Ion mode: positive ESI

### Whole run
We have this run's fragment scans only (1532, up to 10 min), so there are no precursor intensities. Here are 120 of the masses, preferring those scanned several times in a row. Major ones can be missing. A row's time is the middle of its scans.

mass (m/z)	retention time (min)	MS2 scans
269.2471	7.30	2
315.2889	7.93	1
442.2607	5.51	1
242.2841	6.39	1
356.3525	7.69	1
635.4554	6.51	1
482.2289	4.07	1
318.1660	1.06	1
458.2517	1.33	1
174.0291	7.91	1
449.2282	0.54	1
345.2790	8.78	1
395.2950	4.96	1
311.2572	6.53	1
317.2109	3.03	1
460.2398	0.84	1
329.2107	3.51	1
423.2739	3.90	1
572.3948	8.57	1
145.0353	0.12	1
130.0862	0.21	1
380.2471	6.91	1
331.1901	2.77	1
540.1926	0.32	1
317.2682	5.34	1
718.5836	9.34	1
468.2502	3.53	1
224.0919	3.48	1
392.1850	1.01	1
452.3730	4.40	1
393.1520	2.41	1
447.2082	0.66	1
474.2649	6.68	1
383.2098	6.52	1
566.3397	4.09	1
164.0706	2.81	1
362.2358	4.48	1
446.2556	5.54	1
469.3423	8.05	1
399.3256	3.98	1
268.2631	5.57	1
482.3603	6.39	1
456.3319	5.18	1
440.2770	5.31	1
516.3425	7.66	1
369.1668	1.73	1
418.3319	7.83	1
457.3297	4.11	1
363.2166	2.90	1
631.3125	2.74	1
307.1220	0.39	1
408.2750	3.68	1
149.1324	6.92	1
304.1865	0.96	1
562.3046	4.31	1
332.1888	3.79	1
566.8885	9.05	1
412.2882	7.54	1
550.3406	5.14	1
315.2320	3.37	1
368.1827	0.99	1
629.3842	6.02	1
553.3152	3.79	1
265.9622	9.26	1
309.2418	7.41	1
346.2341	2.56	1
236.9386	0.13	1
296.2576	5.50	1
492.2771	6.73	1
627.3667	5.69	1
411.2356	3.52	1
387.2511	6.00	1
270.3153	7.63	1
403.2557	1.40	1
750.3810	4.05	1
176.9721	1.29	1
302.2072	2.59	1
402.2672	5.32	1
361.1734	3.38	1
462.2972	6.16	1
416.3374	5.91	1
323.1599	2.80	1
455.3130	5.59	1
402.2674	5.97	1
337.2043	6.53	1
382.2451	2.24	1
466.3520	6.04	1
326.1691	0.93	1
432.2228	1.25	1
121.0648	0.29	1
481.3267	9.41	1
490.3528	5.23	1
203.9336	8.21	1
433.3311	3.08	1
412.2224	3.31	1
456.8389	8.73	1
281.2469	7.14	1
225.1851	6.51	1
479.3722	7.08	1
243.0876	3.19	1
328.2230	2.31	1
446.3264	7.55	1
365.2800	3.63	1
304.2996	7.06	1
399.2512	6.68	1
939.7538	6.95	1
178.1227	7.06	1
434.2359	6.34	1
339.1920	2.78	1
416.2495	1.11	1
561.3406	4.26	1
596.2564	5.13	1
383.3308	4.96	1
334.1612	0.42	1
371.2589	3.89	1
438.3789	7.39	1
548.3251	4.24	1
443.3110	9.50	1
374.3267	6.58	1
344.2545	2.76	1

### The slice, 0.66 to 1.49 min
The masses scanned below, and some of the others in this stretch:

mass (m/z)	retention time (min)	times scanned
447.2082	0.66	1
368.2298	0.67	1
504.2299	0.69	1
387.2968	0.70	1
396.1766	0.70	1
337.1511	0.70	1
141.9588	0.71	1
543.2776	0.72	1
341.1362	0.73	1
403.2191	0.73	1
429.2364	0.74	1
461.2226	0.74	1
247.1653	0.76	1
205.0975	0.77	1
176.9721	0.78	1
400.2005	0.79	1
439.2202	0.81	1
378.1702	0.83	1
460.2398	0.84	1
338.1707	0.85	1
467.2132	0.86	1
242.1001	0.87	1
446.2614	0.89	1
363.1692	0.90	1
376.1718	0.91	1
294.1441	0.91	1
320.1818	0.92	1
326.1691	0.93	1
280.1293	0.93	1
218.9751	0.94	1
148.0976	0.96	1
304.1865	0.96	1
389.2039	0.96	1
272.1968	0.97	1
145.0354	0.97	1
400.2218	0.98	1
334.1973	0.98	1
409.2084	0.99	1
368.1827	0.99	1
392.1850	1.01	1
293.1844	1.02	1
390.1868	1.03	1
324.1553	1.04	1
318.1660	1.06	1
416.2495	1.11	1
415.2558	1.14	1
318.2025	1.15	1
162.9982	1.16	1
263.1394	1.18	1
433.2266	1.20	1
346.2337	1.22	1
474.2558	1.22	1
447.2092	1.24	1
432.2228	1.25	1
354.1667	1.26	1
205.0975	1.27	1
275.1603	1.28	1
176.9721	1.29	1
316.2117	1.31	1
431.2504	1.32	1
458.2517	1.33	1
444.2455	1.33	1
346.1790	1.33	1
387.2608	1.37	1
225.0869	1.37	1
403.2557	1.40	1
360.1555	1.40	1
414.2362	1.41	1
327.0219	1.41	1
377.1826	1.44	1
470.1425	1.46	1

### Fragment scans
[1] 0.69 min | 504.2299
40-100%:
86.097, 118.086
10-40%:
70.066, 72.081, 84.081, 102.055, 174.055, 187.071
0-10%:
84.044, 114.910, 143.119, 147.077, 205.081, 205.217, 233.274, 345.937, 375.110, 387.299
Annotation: C20H34N5O10+; most likely C20H33N5O10 as [M+H]+. No structure assigned. This scan alone may not settle the call. Estimated probability 0.86.
Peak formulas, by exact mass:
- 205.081 C7H13N2O5+
- 187.071 C7H11N2O4+
- 174.055 C10H8NO2+
- 147.077 C5H11N2O3+
- 143.119 C7H15N2O+
- 118.086 C5H12NO2+
- 102.055 C4H8NO2+
- 86.097 C5H12N+
- 84.081 C5H10N+
- 84.044 C4H6NO+
- 72.081 C4H10N+
- 70.066 C4H8N+

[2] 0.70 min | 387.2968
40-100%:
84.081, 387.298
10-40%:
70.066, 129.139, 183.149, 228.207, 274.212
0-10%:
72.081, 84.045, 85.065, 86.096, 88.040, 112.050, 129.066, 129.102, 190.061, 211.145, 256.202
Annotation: C19H39N4O4+; most likely C19H38N4O4 as [M+H]+. No structure assigned. Estimated probability 0.97. Likely class: Carboxylic acids and derivatives.
Peak formulas, by exact mass:
- 387.298 C19H39N4O4+ (precursor)
- 274.212 C13H28N3O3+
- 256.202 C13H26N3O2+
- 228.207 C12H26N3O+
- 211.145 C11H19N2O2+
- 183.149 C10H19N2O+
- 129.139 C7H17N2+
- 129.102 C6H13N2O+
- 112.050 C4H6N3O+
- 86.096 C5H12N+
- 84.081 C5H10N+
- 84.045 C4H6NO+
- 72.081 C4H10N+
- 70.066 C4H8N+

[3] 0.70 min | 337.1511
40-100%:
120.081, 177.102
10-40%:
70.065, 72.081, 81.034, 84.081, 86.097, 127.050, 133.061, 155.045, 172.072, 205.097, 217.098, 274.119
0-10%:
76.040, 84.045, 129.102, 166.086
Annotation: C15H21N4O5+; most likely C15H20N4O5 as [M+H]+. No structure assigned. Estimated probability 0.95. Likely class: Polypeptides.
Candidates for C15H20N4O5 [M+H]+, with the chance of each:
- NCC(=O)NC(Cc1ccccc1)C(=O)NCC(=O)NCC(=O)O, p=51%
- not listed, p=49%
Peak formulas, by exact mass:
- 274.119 C14H16N3O3+ loss of CH5NO2
- 217.098 C12H13N2O2+
- 205.097 C11H13N2O2+
- 177.102 C10H13N2O+
- 172.072 C6H10N3O3+
- 166.086 C9H12NO2+
- 155.045 C6H7N2O3+
- 133.061 C4H9N2O3+
- 129.102 C6H13N2O+
- 127.050 C5H7N2O2+
- 120.081 C8H10N+
- 86.097 C5H12N+
- 84.081 C5H10N+
- 81.034 C5H5O+
- 76.040 C2H6NO2+
- 72.081 C4H10N+
- 70.065 C4H8N+

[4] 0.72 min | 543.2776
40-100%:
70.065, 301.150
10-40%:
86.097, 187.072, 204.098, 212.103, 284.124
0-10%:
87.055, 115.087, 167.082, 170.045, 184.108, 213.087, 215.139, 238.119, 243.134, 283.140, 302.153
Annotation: C23H39N6O9+; most likely C23H38N6O9 as [M+H]+. No structure assigned. Estimated probability 0.91.
Peak formulas, by exact mass:
- 284.124 C12H18N3O5+
- 215.139 C10H19N2O3+
- 213.087 C9H13N2O4+
- 212.103 C9H14N3O3+
- 204.098 C7H14N3O4+
- 184.108 C8H14N3O2+
- 170.045 C7H8NO4+
- 167.082 C8H11N2O2+
- 115.087 C5H11N2O+
- 86.097 C5H12N+
- 70.065 C4H8N+

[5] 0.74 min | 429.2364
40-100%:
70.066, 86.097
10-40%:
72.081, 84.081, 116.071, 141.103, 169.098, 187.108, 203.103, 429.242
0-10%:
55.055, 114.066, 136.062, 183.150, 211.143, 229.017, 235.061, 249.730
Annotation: C19H33N4O7+; most likely C19H32N4O7 as [M+H]+. No structure assigned. Estimated probability 0.94. Likely class: Polypeptides.
Candidates for C19H32N4O7 [M+H]+, with the chance of each:
- CC(C)CC(NC(=O)C(C)NC(=O)C1CCCN1)C(=O)NC(CCC(=O)O)C(=O)O (in silico), p=13%
- CCC(C)C(NC(=O)C(C)NC(=O)C1CCCN1)C(=O)NC(CCC(=O)O)C(=O)O (in silico), p=5%
- not listed, p=82%
Peak formulas, by exact mass:
- 211.143 C11H19N2O2+
- 203.103 C8H15N2O4+
- 187.108 C8H15N2O3+
- 183.150 C10H19N2O+
- 169.098 C8H13N2O2+
- 141.103 C7H13N2O+
- 116.071 C5H10NO2+
- 114.066 C4H8N3O+
- 86.097 C5H12N+
- 84.081 C5H10N+
- 72.081 C4H10N+
- 70.066 C4H8N+
- 55.055 C4H7+

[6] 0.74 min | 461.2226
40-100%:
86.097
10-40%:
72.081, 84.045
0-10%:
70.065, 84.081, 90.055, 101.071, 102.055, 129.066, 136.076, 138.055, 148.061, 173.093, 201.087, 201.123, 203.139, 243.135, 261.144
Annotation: C19H33N4O9+; most likely C19H32N4O9 as [M+H]+. No structure assigned. Estimated probability 0.89.
Peak formulas, by exact mass:
- 261.144 C11H21N2O5+
- 243.135 C11H19N2O4+
- 203.139 C9H19N2O3+
- 201.123 C9H17N2O3+
- 201.087 C8H13N2O4+
- 173.093 C7H13N2O3+
- 148.061 C5H10NO4+
- 138.055 C7H8NO2+
- 136.076 C8H10NO+
- 129.066 C5H9N2O2+
- 102.055 C4H8NO2+
- 101.071 C4H9N2O+
- 90.055 C3H8NO2+
- 86.097 C5H12N+
- 84.081 C5H10N+
- 84.045 C4H6NO+
- 72.081 C4H10N+
- 70.065 C4H8N+

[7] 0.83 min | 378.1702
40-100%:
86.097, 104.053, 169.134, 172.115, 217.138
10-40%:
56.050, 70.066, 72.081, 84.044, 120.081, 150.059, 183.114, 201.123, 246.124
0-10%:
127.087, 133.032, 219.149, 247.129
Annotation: C15H28N3O6S+; most likely C15H27N3O6S as [M+H]+. No structure assigned. Estimated probability 0.95. Likely class: Polypeptides.
Candidates for C15H27N3O6S [M+H]+, with the chance of each:
- Met-Leu-Asp, CSCCC(N)C(=O)NC(CC(C)C)C(=O)NC(CC(=O)O)C(=O)O, p=12%
- Met-Ile-Asp, CCC(C)C(NC(=O)C(N)CCSC)C(=O)NC(CC(=O)O)C(=O)O, p=6%
- not listed, p=82%
Peak formulas, by exact mass:
- 247.129 C10H19N2O5+
- 246.124 C13H16N3O2+
- 219.149 C13H19N2O+
- 217.138 C10H21N2OS+
- 201.123 C9H17N2O3+
- 183.114 C9H15N2O2+
- 172.115 C9H18NS+
- 169.134 C9H17N2O+
- 150.059 C5H12NO2S+
- 133.032 C5H9O2S+
- 127.087 C6H11N2O+
- 120.081 C8H10N+
- 104.053 C4H10NS+
- 86.097 C5H12N+
- 84.044 C4H6NO+
- 72.081 C4H10N+
- 70.066 C4H8N+
- 56.050 C3H6N+

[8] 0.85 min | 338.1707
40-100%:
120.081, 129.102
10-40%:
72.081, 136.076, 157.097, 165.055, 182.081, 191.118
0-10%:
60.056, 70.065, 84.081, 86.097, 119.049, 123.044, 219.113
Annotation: C16H24N3O5+; most likely C16H23N3O5 as [M+H]+. No structure assigned. Estimated probability 0.98.
Candidates for C16H23N3O5 [M+H]+, with the chance of each:
- Gly-Val-Tyr, CC(C)C(NC(=O)CN)C(=O)NC(Cc1ccc(O)cc1)C(=O)O, p=19%
- Val-Gly-Tyr, CC(C)C(N)C(=O)NCC(=O)NC(Cc1ccc(O)cc1)C(=O)O, p=4%
- not listed, p=77%
Peak formulas, by exact mass:
- 191.118 C11H15N2O+
- 182.081 C9H12NO3+
- 165.055 C9H9O3+
- 157.097 C7H13N2O2+
- 136.076 C8H10NO+
- 129.102 C6H13N2O+
- 120.081 C8H10N+
- 86.097 C5H12N+
- 84.081 C5H10N+
- 72.081 C4H10N+

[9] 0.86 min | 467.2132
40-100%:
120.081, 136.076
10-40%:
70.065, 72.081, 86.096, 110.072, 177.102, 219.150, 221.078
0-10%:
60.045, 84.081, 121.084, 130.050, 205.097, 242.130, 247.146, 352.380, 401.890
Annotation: By mass alone: 136.076 C8H10NO+, 130.050 C5H8NO3+, 120.081 C8H10N+, 86.096 C5H12N+, 84.081 C5H10N+, 72.081 C4H10N+, 70.065 C4H8N+, 60.045 C2H6NO+. Often a marker: 136.076 (tyrosine immonium), 120.081 (phenylalanine immonium), 70.065 (proline immonium); isomers are possible. Ranked ion formulas (unconfirmed): C21H31N4O8+ 0.09. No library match.

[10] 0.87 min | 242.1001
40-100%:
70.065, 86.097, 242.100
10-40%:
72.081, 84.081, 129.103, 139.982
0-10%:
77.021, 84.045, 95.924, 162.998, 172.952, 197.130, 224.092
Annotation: [M+Na]+ of C9H17NO5; best candidate, uncertain: pantothenic acid, CC(C)(CO)C(O)C(=O)NCCC(=O)O. Estimated probability 0.60.
Candidates for C9H17NO5 [M+Na]+, with the chance of each:
- pantothenic acid, CC(C)(CO)C(O)C(=O)NCCC(=O)O, p=60%
- not listed, p=40%
Peak formulas, by exact mass:
- 242.100 C9H17NNaO5+ (precursor)
- 86.097 C5H12N+
- 84.081 C5H10N+
- 84.045 C4H6NO+
- 72.081 C4H10N+
- 70.065 C4H8N+

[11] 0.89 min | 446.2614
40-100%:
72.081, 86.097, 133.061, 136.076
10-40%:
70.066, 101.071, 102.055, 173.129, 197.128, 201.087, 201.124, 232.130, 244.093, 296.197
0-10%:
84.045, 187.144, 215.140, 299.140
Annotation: C19H36N5O7+; most likely C19H35N5O7 as [M+H]+. No structure assigned. Estimated probability 0.94.
Candidates for C19H35N5O7 [M+H]+, with the chance of each:
- CC(C)CC(N)C(=O)NC(C(=O)NC(C(=O)NC(CC(N)=O)C(=O)O)C(C)C)C(C)O (in silico), p=8%
- CCC(C)C(N)C(=O)NC(C(=O)NC(C(=O)NC(CC(N)=O)C(=O)O)C(C)C)C(C)O (in silico), p=3%
- not listed, p=89%
Peak formulas, by exact mass:
- 299.140 C17H19N2O3+
- 296.197 C15H26N3O3+
- 244.093 C9H14N3O5+
- 232.130 C9H18N3O4+
- 215.140 C10H19N2O3+
- 201.124 C9H17N2O3+
- 201.087 C8H13N2O4+
- 197.128 C10H17N2O2+
- 187.144 C9H19N2O2+
- 173.129 C8H17N2O2+
- 136.076 C8H10NO+
- 133.061 C4H9N2O3+
- 102.055 C4H8NO2+
- 101.071 C4H9N2O+
- 86.097 C5H12N+
- 84.045 C4H6NO+
- 72.081 C4H10N+
- 70.066 C4H8N+

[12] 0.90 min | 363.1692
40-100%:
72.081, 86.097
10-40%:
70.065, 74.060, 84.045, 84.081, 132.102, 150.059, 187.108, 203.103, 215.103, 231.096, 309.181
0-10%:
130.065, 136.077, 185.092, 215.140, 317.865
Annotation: C14H27N4O5S+; most likely C14H26N4O5S as [M+H]+. No structure assigned. This scan alone may not settle the call. Estimated probability 0.80.
Candidates for C14H26N4O5S [M+H]+, with the chance of each:
- Asn-Val-Met, CSCCC(NC(=O)C(NC(=O)C(N)CC(N)=O)C(C)C)C(=O)O, p=44%
- not listed, p=56%
Peak formulas, by exact mass:
- 231.096 C13H15N2S+
- 215.140 C10H19N2O3+
- 215.103 C9H15N2O4+
- 203.103 C8H15N2O4+
- 187.108 C8H15N2O3+
- 185.092 C8H13N2O3+
- 150.059 C5H12NO2S+
- 136.077 C8H10NO+
- 132.102 C6H14NO2+
- 130.065 C9H8N+
- 86.097 C5H12N+
- 84.081 C5H10N+
- 84.045 C4H6NO+
- 74.060 C3H8NO+
- 72.081 C4H10N+
- 70.065 C4H8N+

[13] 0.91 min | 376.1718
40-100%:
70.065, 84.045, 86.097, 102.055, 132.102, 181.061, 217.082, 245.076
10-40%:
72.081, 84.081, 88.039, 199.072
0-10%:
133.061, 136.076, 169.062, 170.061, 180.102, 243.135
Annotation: C15H26N3O8+; most likely C15H25N3O8 as [M+H]+. No structure assigned. Estimated probability 0.96. Likely class: Polypeptides.
Candidates for C15H25N3O8 [M+H]+, with the chance of each:
- Asp-Glu-Leu, CC(C)CC(NC(=O)C(CCC(=O)O)NC(=O)C(N)CC(=O)O)C(=O)O, p=10%
- Asp-Glu-Ile, CCC(C)C(NC(=O)C(CCC(=O)O)NC(=O)C(N)CC(=O)O)C(=O)O, p=7%
- Glu-Asp-Ile, CCC(C)C(NC(=O)C(CC(=O)O)NC(=O)C(N)CCC(=O)O)C(=O)O, p=4%
- not listed, p=79%
Peak formulas, by exact mass:
- 245.076 C9H13N2O6+
- 243.135 C11H19N2O4+
- 217.082 C8H13N2O5+
- 199.072 C8H11N2O4+
- 181.061 C8H9N2O3+
- 180.102 C10H14NO2+
- 170.061 C11H8NO+
- 169.062 C7H9N2O3+
- 136.076 C8H10NO+
- 133.061 C4H9N2O3+
- 132.102 C6H14NO2+
- 102.055 C4H8NO2+
- 88.039 C3H6NO2+
- 86.097 C5H12N+
- 84.081 C5H10N+
- 84.045 C4H6NO+
- 72.081 C4H10N+
- 70.065 C4H8N+

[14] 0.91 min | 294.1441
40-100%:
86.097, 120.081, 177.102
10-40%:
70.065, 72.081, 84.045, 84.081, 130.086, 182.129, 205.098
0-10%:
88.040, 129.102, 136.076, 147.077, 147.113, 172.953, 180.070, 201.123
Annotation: C14H20N3O4+; most likely C14H19N3O4 as [M+H]+. No structure assigned. Estimated probability 0.92.
Peak formulas, by exact mass:
- 205.098 C11H13N2O2+ loss of C3H7NO2
- 201.123 C9H17N2O3+ loss of C5H3NO
- 182.129 C9H16N3O+
- 177.102 C10H13N2O+
- 147.113 C6H15N2O2+
- 130.086 C6H12NO2+
- 129.102 C6H13N2O+
- 120.081 C8H10N+
- 86.097 C5H12N+
- 84.081 C5H10N+
- 84.045 C4H6NO+
- 72.081 C4H10N+
- 70.065 C4H8N+

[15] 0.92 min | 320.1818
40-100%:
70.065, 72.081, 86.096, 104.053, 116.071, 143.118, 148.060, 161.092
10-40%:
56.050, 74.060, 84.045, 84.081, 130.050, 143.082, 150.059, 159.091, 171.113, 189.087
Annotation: C13H26N3O6+; most likely C13H25N3O6 as [M+H]+. No structure assigned. Estimated probability 0.96.
Candidates for C13H25N3O6 [M+H]+, with the chance of each:
- Thr-Ser-Ile, CCC(C)C(NC(=O)C(CO)NC(=O)C(N)C(C)O)C(=O)O, p=7%
- Thr-Ser-Leu, CC(C)CC(NC(=O)C(CO)NC(=O)C(N)C(C)O)C(=O)O, p=6%
- not listed, p=87%
Peak formulas, by exact mass:
- 189.087 C7H13N2O4+
- 171.113 C8H15N2O2+
- 161.092 C6H13N2O3+
- 159.091 C10H11N2+
- 148.060 C5H10NO4+
- 143.118 C7H15N2O+
- 143.082 C6H11N2O2+
- 130.050 C5H8NO3+
- 116.071 C5H10NO2+
- 86.096 C5H12N+
- 84.081 C5H10N+
- 84.045 C4H6NO+
- 74.060 C3H8NO+
- 72.081 C4H10N+
- 70.065 C4H8N+
- 56.050 C3H6N+

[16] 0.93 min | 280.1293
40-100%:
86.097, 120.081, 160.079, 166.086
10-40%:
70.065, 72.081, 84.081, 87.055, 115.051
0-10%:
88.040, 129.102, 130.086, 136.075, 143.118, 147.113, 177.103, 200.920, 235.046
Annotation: C13H18N3O4+; most likely C13H17N3O4 as [M+H]+. No structure assigned. Estimated probability 0.97. Likely class: Carboxylic acids and derivatives.
Candidates for C13H17N3O4 [M+H]+, with the chance of each:
- Gly-Gly-Phe, NCC(=O)NCC(=O)NC(Cc1ccccc1)C(=O)O, p=24%
- not listed, p=76%
Peak formulas, by exact mass:
- 177.103 C10H13N2O+
- 166.086 C9H12NO2+
- 136.075 C8H10NO+
- 130.086 C6H12NO2+
- 129.102 C6H13N2O+
- 120.081 C8H10N+
- 115.051 C4H7N2O2+
- 87.055 C3H7N2O+
- 86.097 C5H12N+
- 84.081 C5H10N+
- 72.081 C4H10N+
- 70.065 C4H8N+

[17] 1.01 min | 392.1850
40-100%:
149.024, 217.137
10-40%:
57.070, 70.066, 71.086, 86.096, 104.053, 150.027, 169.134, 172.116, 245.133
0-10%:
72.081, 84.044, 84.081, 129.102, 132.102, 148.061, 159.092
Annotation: C16H30N3O6S+; most likely C16H29N3O6S as [M+H]+. No structure assigned. Estimated probability 0.99.
Peak formulas, by exact mass:
- 245.133 C11H21N2O2S+
- 217.137 C10H21N2OS+
- 172.116 C9H18NS+
- 169.134 C9H17N2O+
- 159.092 C10H11N2+
- 149.024 C8H5O3+
- 148.061 C5H10NO4+
- 132.102 C6H14NO2+
- 129.102 C6H13N2O+
- 104.053 C4H10NS+
- 86.096 C5H12N+
- 84.081 C5H10N+
- 84.044 C4H6NO+
- 72.081 C4H10N+
- 71.086 C5H11+
- 70.066 C4H8N+
- 57.070 C4H9+

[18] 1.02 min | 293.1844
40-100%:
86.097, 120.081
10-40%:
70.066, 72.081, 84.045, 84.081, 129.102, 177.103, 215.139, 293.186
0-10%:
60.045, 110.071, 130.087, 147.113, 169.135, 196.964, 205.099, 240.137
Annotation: Precursor loses C6H6 to 215.139. By mass alone: 130.087 C6H12NO2+, 120.081 C8H10N+, 86.097 C5H12N+, 84.081 C5H10N+, 84.045 C4H6NO+, 72.081 C4H10N+, 70.066 C4H8N+. Often a marker: 120.081 (phenylalanine immonium), 86.097 (leucine or isoleucine immonium), 84.081 (lysine or pipecolate immonium); isomers are possible. Ranked ion formulas (unconfirmed): C16H25N2O3+ 0.42. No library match.

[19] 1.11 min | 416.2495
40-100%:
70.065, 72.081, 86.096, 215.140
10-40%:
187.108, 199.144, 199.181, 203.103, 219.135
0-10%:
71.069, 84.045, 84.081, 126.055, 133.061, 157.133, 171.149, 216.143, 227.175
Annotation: C18H34N5O6+; most likely C18H33N5O6 as [M+H]+. No structure assigned. Estimated probability 0.81.
Peak formulas, by exact mass:
- 227.175 C12H23N2O2+
- 215.140 C10H19N2O3+
- 203.103 C8H15N2O4+
- 199.181 C11H23N2O+
- 199.144 C10H19N2O2+
- 187.108 C8H15N2O3+
- 171.149 C9H19N2O+
- 157.133 C8H17N2O+
- 133.061 C4H9N2O3+
- 126.055 C6H8NO2+
- 86.096 C5H12N+
- 84.081 C5H10N+
- 84.045 C4H6NO+
- 72.081 C4H10N+
- 70.065 C4H8N+

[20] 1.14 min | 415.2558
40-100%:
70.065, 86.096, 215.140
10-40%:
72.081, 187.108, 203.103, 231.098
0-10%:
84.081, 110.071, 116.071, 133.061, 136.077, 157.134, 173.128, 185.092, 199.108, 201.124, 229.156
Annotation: C19H35N4O6+; most likely C19H34N4O6 as [M+H]+. No structure assigned. Estimated probability 0.97. Likely class: Polypeptides.
Candidates for C19H34N4O6 [M+H]+, with the chance of each:
- CCC(C)C(NC(=O)C(N)CO)C(=O)N1CCCC1C(=O)NC(C(=O)O)C(C)C (in silico), p=8%
- CC(C)CC(NC(=O)C(N)CO)C(=O)N1CCCC1C(=O)NC(C(=O)O)C(C)C (in silico), p=4%
- not listed, p=88%
Peak formulas, by exact mass:
- 231.098 C9H15N2O5+
- 215.140 C10H19N2O3+
- 203.103 C8H15N2O4+
- 201.124 C9H17N2O3+
- 187.108 C8H15N2O3+
- 173.128 C8H17N2O2+
- 86.096 C5H12N+
- 72.081 C4H10N+
- 70.065 C4H8N+

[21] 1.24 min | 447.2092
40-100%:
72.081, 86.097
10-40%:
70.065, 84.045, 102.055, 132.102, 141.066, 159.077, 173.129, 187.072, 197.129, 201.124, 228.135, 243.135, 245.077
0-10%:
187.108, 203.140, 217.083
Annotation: C18H31N4O9+; most likely C18H30N4O9 as [M+H]+. No structure assigned. Estimated probability 0.91. Likely class: Polypeptides.
Peak formulas, by exact mass:
- 245.077 C9H13N2O6+
- 243.135 C11H19N2O4+
- 228.135 C10H18N3O3+
- 217.083 C8H13N2O5+
- 203.140 C9H19N2O3+
- 201.124 C9H17N2O3+
- 197.129 C10H17N2O2+
- 187.108 C8H15N2O3+
- 187.072 C7H11N2O4+
- 173.129 C8H17N2O2+
- 159.077 C6H11N2O3+
- 141.066 C6H9N2O2+
- 132.102 C6H14NO2+
- 102.055 C4H8NO2+
- 86.097 C5H12N+
- 84.045 C4H6NO+
- 72.081 C4H10N+
- 70.065 C4H8N+

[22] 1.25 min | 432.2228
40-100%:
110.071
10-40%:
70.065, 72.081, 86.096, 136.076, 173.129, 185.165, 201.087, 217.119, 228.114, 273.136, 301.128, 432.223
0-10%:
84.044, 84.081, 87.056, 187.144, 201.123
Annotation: [M+H]+ of C21H29N5O5; a weak lead is CCC(C)C(NC(=O)C(Cc1ccc(O)cc1)NC(=O)C(N)Cc1cnc[nH]1)C(=O)O or something close to it. Estimated probability 0.52. Likely class: Polypeptides.
Candidates for C21H29N5O5 [M+H]+, with the chance of each:
- CCC(C)C(NC(=O)C(Cc1ccc(O)cc1)NC(=O)C(N)Cc1cnc[nH]1)C(=O)O, p=6%
- CC(C)CC(NC(=O)C(Cc1ccc(O)cc1)NC(=O)C(N)Cc1cnc[nH]1)C(=O)O, p=6%
- not listed, p=88%
Peak formulas, by exact mass:
- 432.223 C21H30N5O5+ (precursor)
- 301.128 C15H17N4O3+
- 273.136 C14H17N4O2+
- 228.114 C13H14N3O+
- 217.119 C9H17N2O4+
- 201.123 C9H17N2O3+
- 201.087 C8H13N2O4+
- 187.144 C9H19N2O2+
- 185.165 C10H21N2O+
- 173.129 C8H17N2O2+
- 136.076 C8H10NO+
- 110.071 C5H8N3+
- 86.096 C5H12N+
- 72.081 C4H10N+
- 70.065 C4H8N+

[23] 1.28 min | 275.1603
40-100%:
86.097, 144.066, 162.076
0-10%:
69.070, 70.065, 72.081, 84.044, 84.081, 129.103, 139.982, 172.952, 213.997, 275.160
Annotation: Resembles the [M+H]+ spectrum of Leu-Glu (CC(C)CC(N)C(=O)NC(CCC(=O)O)C(=O)O, m/z 261.1445); the precursor differs by +CH2. That gives C12H22N2O5 ([M+H]+). Most simply one more CH2 (methylated form or homolog), position undetermined. Treat the relationship as a lead only.
Peak formulas, by exact mass:
- 275.160 C12H23N2O5+ (precursor)
- 162.076 C6H12NO4+
- 144.066 C6H10NO3+
- 129.103 C6H13N2O+
- 86.097 C5H12N+
- 84.081 C5H10N+
- 84.044 C4H6NO+
- 72.081 C4H10N+
- 70.065 C4H8N+
- 69.070 C5H9+

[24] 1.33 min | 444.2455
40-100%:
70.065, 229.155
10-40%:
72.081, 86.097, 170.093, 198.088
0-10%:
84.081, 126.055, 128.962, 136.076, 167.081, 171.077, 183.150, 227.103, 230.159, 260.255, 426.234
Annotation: C19H34N5O7+; most likely C19H33N5O7 as [M+H]+. No structure assigned. Estimated probability 0.97. Likely class: Polypeptides.
Peak formulas, by exact mass:
- 229.155 C11H21N2O3+
- 227.103 C10H15N2O4+
- 198.088 C8H12N3O3+
- 183.150 C10H19N2O+
- 171.077 C7H11N2O3+
- 170.093 C7H12N3O2+
- 126.055 C6H8NO2+
- 86.097 C5H12N+
- 84.081 C5H10N+
- 72.081 C4H10N+
- 70.065 C4H8N+

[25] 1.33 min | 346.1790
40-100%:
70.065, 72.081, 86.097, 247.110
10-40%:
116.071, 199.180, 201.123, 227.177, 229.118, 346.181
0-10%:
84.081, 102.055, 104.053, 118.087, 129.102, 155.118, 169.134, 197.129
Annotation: C15H28N3O4S+; most likely C15H27N3O4S as [M+H]+. No structure assigned. Estimated probability 0.95. Likely class: Carboxylic acids and derivatives.
Candidates for C15H27N3O4S [M+H]+, with the chance of each:
- Pro-Val-Met, CSCCC(NC(=O)C(NC(=O)C1CCCN1)C(C)C)C(=O)O, p=8%
- Pro-Met-Val, CSCCC(NC(=O)C1CCCN1)C(=O)NC(C(=O)O)C(C)C, p=3%
- not listed, p=89%
Peak formulas, by exact mass:
- 346.181 C15H28N3O4S+ (precursor)
- 247.110 C10H19N2O3S+ loss of C5H9NO
- 229.118 C10H17N2O4+
- 227.177 C12H23N2O2+
- 201.123 C9H17N2O3+
- 199.180 C11H23N2O+
- 197.129 C10H17N2O2+
- 169.134 C9H17N2O+
- 155.118 C8H15N2O+
- 129.102 C6H13N2O+
- 118.087 C5H12NO2+
- 116.071 C5H10NO2+
- 104.053 C4H10NS+
- 102.055 C4H8NO2+
- 86.097 C5H12N+
- 84.081 C5H10N+
- 72.081 C4H10N+
- 70.065 C4H8N+

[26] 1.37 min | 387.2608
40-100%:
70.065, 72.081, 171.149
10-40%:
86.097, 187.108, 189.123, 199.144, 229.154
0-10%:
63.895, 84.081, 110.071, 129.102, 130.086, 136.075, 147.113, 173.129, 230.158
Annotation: C18H35N4O5+; most likely C18H34N4O5 as [M+H]+. No structure assigned. Estimated probability 0.95. Likely class: Polypeptides.
Candidates for C18H34N4O5 [M+H]+, with the chance of each:
- CC(NC(=O)C(NC(=O)C(NC(=O)C(N)C(C)C)C(C)C)C(C)C)C(=O)O (in silico), p=14%
- not listed, p=86%
Peak formulas, by exact mass:
- 229.154 C11H21N2O3+
- 199.144 C10H19N2O2+
- 189.123 C8H17N2O3+
- 187.108 C8H15N2O3+
- 171.149 C9H19N2O+
- 129.102 C6H13N2O+
- 86.097 C5H12N+
- 84.081 C5H10N+
- 72.081 C4H10N+
- 70.065 C4H8N+

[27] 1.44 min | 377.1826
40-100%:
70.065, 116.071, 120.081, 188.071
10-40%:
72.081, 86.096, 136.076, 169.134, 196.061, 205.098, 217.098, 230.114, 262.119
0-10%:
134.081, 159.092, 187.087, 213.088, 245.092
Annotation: Likely Phe-Asn-Pro, NC(=O)CC(NC(=O)C(N)Cc1ccccc1)C(=O)N1CCCC1C(=O)O or a close isomer (C18H24N4O5, [M+H]+). Estimated probability 0.73. Likely class: Carboxylic acids and derivatives.
Peak formulas, by exact mass:
- 262.119 C13H16N3O3+
- 245.092 C13H13N2O3+
- 230.114 C9H16N3O4+
- 217.098 C12H13N2O2+
- 213.088 C9H13N2O4+
- 205.098 C11H13N2O2+
- 196.061 C9H10NO4+
- 188.071 C11H10NO2+
- 187.087 C11H11N2O+
- 169.134 C9H17N2O+
- 159.092 C10H11N2+
- 136.076 C8H10NO+
- 134.081 C5H12NO3+
- 120.081 C8H10N+
- 116.071 C5H10NO2+
- 86.096 C5H12N+
- 72.081 C4H10N+
- 70.065 C4H8N+

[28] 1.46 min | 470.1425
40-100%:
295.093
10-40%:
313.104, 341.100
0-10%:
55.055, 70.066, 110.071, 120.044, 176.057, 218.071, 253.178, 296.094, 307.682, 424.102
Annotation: C20H20N7O7+; most likely C20H19N7O7 as [M+H]+. No structure assigned. Estimated probability 0.97. Likely class: Carboxylic acids and derivatives.
Candidates for C20H19N7O7 [M+H]+, with the chance of each:
- N=c1nc(O)c2nc(CN(C=O)c3ccc(C(=O)NC(CCC(=O)O)C(=O)O)cc3)cnc2[nH]1, p=45%
- not listed, p=55%
Peak formulas, by exact mass:
- 341.100 C15H13N6O4+
- 218.071 C14H8N3+
- 176.057 C7H6N5O+
- 120.044 C7H6NO+
- 110.071 C5H8N3+
- 70.066 C4H8N+
- 55.055 C4H7+

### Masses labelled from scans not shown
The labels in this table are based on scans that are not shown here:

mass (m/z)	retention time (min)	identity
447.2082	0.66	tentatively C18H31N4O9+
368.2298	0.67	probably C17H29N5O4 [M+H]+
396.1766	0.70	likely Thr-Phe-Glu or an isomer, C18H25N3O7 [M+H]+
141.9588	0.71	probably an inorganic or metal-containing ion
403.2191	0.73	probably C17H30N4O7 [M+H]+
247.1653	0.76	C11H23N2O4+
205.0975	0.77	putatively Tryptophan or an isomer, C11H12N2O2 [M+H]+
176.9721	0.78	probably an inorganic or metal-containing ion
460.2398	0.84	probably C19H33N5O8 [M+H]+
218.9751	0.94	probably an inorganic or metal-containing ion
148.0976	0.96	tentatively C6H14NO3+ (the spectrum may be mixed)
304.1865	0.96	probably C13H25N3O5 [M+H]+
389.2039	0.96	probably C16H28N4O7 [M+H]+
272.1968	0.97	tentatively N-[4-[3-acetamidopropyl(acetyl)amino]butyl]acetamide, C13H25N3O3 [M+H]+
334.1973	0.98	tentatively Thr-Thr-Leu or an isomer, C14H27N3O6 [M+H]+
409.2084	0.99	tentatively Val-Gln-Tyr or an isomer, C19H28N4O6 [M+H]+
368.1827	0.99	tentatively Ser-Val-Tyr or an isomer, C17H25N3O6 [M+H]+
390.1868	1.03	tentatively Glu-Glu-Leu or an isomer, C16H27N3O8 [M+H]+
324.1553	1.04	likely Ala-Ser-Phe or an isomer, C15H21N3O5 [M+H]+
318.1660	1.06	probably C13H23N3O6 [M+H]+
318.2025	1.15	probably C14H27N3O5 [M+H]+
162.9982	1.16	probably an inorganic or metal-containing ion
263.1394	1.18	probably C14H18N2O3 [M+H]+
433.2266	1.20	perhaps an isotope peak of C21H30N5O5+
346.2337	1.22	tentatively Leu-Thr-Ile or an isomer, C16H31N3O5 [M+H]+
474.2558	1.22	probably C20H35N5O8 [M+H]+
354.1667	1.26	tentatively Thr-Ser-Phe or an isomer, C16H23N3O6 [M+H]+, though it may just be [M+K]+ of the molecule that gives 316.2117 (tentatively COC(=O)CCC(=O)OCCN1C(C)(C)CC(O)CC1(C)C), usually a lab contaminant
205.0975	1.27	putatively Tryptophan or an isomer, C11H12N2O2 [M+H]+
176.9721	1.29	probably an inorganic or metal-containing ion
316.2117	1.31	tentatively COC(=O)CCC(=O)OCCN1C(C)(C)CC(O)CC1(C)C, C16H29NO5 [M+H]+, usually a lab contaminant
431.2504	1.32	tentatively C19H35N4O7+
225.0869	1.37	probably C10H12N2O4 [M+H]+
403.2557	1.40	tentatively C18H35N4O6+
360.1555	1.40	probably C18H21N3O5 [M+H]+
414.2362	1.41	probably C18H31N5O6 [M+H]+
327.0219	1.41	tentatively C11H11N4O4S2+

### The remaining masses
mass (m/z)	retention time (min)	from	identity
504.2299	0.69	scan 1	probably C20H33N5O10 [M+H]+
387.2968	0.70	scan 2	probably C19H38N4O4 [M+H]+
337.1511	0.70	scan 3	probably C15H20N4O5 [M+H]+
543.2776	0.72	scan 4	probably C23H38N6O9 [M+H]+
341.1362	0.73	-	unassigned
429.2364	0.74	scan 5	probably C19H32N4O7 [M+H]+
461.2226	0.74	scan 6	probably C19H32N4O9 [M+H]+
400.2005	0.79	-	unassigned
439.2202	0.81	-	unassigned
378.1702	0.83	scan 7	probably C15H27N3O6S [M+H]+
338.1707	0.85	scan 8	probably C16H23N3O5 [M+H]+
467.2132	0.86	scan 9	unassigned
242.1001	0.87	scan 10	tentatively pantothenic acid, C9H17NO5 [M+Na]+
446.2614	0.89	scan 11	probably C19H35N5O7 [M+H]+
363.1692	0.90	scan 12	probably C14H26N4O5S [M+H]+
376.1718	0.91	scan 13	probably C15H25N3O8 [M+H]+
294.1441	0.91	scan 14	probably C14H19N3O4 [M+H]+
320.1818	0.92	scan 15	probably C13H25N3O6 [M+H]+
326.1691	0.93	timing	probably [M+Na]+ of the molecule that gives 304.1865 (C13H25N3O5)
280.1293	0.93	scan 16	probably C13H17N3O4 [M+H]+
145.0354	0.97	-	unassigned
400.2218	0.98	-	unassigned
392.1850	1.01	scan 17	probably C16H29N3O6S [M+H]+
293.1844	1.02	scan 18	unassigned
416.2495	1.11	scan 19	probably C18H33N5O6 [M+H]+
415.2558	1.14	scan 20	probably C19H34N4O6 [M+H]+
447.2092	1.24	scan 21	probably C18H30N4O9 [M+H]+
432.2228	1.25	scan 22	tentatively CCC(C)C(NC(=O)C(Cc1ccc(O)cc1)NC(=O)C(N)Cc1cnc[nH]1)C(=O)O or an isomer, C21H29N5O5 [M+H]+
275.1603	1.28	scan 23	probably C12H22N2O5 [M+H]+
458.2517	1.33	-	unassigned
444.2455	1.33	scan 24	probably C19H33N5O7 [M+H]+
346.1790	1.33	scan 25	probably C15H27N3O4S [M+H]+
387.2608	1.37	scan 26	probably C18H34N4O5 [M+H]+
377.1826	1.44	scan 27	likely Phe-Asn-Pro or an isomer, C18H24N4O5 [M+H]+
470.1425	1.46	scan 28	probably C20H19N7O7 [M+H]+

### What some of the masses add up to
- At 0.96 min, 2 masses probably come from one molecule, C13H25N3O5: 304.1865 [M+H]+ and 326.1691 [M+Na]+.